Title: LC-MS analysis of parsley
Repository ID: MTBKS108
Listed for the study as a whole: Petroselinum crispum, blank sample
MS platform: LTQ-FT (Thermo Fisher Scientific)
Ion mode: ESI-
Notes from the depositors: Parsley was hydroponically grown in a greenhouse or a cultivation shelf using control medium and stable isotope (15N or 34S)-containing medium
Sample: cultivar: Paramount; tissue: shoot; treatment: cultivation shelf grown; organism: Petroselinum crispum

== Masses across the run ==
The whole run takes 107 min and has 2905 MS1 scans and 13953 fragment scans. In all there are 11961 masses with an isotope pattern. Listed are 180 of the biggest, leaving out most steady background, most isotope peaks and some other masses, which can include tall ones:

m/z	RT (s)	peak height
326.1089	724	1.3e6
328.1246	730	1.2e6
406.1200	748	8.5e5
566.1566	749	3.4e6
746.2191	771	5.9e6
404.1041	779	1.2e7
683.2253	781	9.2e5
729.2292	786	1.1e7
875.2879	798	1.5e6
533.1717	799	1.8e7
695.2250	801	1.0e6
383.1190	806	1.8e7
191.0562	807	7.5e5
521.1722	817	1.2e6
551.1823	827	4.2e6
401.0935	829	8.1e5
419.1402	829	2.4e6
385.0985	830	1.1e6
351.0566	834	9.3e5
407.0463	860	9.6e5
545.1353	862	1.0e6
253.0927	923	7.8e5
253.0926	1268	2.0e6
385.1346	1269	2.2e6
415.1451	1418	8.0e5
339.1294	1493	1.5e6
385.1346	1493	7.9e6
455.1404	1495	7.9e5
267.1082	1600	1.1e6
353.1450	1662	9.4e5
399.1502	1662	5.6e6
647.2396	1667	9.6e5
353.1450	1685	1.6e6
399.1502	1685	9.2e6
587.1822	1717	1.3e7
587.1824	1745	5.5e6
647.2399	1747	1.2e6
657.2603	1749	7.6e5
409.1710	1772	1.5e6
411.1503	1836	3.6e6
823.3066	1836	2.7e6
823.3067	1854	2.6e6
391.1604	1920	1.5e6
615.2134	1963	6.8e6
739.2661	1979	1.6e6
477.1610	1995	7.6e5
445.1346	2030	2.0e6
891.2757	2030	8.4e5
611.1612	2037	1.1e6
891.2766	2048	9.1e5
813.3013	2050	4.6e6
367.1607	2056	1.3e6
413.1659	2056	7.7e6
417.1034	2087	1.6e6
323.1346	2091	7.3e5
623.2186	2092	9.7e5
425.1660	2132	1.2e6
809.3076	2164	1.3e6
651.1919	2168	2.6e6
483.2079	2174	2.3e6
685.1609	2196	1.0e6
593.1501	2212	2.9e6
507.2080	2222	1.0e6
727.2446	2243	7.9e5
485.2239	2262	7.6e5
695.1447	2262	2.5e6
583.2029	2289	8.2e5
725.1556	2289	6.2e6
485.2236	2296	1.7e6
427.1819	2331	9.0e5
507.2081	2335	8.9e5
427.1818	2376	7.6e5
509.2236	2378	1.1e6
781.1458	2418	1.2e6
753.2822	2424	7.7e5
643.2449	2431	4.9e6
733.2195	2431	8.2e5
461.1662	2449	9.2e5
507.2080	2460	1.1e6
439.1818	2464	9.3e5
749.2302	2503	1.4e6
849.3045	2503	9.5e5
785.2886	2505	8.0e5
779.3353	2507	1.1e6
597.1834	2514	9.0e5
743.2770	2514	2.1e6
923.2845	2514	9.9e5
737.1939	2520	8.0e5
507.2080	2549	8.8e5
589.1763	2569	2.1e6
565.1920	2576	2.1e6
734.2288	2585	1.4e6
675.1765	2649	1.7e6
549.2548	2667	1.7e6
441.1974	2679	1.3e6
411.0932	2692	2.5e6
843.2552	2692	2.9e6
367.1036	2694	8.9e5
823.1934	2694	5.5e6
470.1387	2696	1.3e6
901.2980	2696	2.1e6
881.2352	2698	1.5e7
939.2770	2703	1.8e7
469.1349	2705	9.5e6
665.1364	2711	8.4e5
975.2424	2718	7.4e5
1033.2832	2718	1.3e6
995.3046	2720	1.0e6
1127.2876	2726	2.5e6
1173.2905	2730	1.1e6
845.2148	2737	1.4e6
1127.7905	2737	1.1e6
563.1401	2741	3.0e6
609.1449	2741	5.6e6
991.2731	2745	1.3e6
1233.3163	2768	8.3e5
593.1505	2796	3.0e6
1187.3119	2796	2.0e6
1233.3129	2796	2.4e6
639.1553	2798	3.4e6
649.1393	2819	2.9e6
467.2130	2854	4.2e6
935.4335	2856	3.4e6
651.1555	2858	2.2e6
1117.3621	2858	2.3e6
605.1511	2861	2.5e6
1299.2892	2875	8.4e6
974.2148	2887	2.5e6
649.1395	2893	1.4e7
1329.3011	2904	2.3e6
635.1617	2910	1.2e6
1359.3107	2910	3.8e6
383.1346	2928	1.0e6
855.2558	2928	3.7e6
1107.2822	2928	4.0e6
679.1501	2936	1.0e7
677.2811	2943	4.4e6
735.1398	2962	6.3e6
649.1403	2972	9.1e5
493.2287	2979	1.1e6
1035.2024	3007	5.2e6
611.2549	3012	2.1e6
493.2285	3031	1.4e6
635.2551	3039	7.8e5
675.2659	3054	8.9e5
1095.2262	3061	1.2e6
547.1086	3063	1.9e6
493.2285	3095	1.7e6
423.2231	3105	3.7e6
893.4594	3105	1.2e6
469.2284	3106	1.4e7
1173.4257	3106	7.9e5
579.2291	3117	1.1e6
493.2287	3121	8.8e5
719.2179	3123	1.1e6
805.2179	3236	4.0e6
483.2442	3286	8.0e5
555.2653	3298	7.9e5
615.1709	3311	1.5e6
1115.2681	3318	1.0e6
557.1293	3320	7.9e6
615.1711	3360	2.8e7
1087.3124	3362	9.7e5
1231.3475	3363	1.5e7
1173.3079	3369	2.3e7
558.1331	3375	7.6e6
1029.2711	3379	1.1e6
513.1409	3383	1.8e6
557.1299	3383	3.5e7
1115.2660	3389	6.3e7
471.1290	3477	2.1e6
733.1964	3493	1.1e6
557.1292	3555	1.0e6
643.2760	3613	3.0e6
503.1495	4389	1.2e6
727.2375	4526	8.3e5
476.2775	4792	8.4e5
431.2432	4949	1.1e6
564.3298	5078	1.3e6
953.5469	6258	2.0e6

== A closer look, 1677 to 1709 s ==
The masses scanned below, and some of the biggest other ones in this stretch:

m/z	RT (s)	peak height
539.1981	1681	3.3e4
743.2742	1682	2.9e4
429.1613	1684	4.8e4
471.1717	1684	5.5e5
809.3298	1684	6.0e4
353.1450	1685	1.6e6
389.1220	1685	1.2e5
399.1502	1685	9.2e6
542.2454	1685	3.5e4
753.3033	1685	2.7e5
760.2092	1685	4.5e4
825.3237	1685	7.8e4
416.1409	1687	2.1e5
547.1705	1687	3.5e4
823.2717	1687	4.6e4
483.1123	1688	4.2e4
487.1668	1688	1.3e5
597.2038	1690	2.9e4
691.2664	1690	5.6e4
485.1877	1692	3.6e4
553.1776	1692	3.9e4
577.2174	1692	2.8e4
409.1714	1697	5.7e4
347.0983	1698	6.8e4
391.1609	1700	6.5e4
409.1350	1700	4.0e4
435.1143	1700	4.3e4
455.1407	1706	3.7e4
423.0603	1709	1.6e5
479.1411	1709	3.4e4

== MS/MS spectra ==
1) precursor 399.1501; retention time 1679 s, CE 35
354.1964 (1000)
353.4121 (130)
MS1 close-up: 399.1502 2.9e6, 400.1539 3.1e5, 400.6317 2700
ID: Best ion formula, uncertain: C15H27O12-. Another ion of the same compound would help confirm this. Much of the strong signal is not assigned to this ion.

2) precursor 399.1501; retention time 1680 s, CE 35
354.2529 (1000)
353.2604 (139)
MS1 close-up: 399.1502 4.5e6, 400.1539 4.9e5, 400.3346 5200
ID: Best ion formula, uncertain: C15H27O12-. Another ion of the same compound would help confirm this. Much of the strong signal is not assigned to this ion.

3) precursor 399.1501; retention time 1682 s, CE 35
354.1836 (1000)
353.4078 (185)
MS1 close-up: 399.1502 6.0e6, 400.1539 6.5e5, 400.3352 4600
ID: Best ion formula, uncertain: C15H27O12-. Another ion of the same compound would help confirm this. Much of the strong signal is not assigned to this ion.

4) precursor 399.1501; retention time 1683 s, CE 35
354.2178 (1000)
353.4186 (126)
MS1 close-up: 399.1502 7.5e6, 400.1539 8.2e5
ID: Best ion formula, uncertain: C15H27O12-. Another ion of the same compound would help confirm this. Much of the strong signal is not assigned to this ion.

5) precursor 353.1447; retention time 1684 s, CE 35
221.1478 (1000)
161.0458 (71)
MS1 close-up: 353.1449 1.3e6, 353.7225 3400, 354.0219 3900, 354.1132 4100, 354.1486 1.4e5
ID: Elutes with scan 1, and the two masses fit one molecule, C14H26O10, as [M+HCOO]- there and [M-H]- here. The ion is then C14H25O10-.

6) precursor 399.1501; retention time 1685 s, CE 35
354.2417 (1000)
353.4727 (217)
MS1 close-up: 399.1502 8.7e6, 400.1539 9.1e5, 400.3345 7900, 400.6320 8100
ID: Best ion formula, uncertain: C15H27O12-. Another ion of the same compound would help confirm this. Much of the strong signal is not assigned to this ion.

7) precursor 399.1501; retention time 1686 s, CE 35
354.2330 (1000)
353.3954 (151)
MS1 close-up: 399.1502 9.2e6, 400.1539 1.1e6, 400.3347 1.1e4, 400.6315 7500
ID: Best ion formula, uncertain: C15H27O12-. Another ion of the same compound would help confirm this. Much of the strong signal is not assigned to this ion.

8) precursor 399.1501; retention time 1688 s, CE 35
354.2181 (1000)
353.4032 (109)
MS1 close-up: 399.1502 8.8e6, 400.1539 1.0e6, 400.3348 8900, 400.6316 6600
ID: Best ion formula, uncertain: C15H27O12-. Another ion of the same compound would help confirm this. Much of the strong signal is not assigned to this ion.

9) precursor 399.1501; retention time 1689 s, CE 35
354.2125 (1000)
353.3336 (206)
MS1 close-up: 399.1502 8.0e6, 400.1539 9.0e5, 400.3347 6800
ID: Best ion formula, uncertain: C15H27O12-. Another ion of the same compound would help confirm this. Much of the strong signal is not assigned to this ion.

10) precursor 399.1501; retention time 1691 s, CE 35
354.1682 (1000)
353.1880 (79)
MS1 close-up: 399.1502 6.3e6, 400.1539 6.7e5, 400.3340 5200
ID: Best ion formula, uncertain: C15H27O12-. Another ion of the same compound would help confirm this. Much of the strong signal is not assigned to this ion.

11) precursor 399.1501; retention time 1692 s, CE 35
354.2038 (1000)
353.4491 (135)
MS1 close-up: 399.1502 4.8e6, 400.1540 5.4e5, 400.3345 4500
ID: Best ion formula, uncertain: C15H27O12-. Another ion of the same compound would help confirm this. Much of the strong signal is not assigned to this ion.

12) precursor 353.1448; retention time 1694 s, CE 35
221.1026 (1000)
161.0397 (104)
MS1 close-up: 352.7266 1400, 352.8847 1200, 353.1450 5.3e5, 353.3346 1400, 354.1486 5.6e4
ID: This mass peaks at the same time as that of scan 1, and the two masses fit one molecule, C14H26O10, as [M+HCOO]- there and [M-H]- here. That would make the ion C14H25O10-.
Annotated peaks:
- 221.1026 = C9H17O6-

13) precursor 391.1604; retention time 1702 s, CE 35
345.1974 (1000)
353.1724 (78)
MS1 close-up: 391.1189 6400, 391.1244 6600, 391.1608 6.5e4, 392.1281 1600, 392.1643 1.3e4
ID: Best ion formula, uncertain: C17H27O10-. A better scan would help confirm this. Much of the strong signal is not assigned to this ion.

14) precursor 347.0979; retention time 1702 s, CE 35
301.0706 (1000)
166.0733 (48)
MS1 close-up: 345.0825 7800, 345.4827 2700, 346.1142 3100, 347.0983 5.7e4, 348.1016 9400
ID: Best ion formula, uncertain: C14H19O10-. A better scan would help confirm this. Much of the strong signal is not assigned to this ion.

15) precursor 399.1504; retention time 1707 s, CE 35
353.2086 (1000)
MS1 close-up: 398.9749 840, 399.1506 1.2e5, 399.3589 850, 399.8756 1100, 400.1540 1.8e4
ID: Ion formula C15H27O12-; adduct and structure open. A better scan would help confirm this. Much of the strong signal is not assigned to this ion.

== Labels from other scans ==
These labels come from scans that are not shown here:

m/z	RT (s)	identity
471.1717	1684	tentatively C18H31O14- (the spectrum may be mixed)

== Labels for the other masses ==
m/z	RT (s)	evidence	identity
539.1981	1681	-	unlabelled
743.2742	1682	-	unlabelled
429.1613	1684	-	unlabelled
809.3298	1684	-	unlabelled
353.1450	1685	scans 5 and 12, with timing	probably [M-H]- of the molecule that gives 399.1502 (tentatively C14H26O10)
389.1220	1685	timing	probably [M+Cl]- of the molecule that gives 399.1502 (tentatively C14H26O10)
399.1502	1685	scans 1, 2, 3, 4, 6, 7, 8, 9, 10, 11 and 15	tentatively C15H27O12- (the spectrum may be mixed), which with 353.1450, 389.1220 and 416.1409 fits [M+HCOO]- of C14H26O10
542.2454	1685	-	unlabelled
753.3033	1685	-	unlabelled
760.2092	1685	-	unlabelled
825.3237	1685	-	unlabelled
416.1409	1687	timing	probably [M+NO3]- of the molecule that gives 399.1502 (tentatively C14H26O10)
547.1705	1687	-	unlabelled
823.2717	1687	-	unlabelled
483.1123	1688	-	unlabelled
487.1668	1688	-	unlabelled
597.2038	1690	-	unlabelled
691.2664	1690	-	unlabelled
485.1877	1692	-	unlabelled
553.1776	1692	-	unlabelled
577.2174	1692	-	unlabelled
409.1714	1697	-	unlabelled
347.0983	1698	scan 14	tentatively C14H19O10- (the spectrum may be mixed)
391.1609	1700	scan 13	tentatively C17H27O10- (the spectrum may be mixed)
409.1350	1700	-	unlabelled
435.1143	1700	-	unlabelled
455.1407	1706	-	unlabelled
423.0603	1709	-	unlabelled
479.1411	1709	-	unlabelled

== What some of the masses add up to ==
- At 1685 s, 4 masses probably come from one molecule, C14H26O10: 399.1502 [M+HCOO]-, 353.1450 [M-H]-, 389.1220 [M+Cl]- and 416.1409 [M+NO3]-.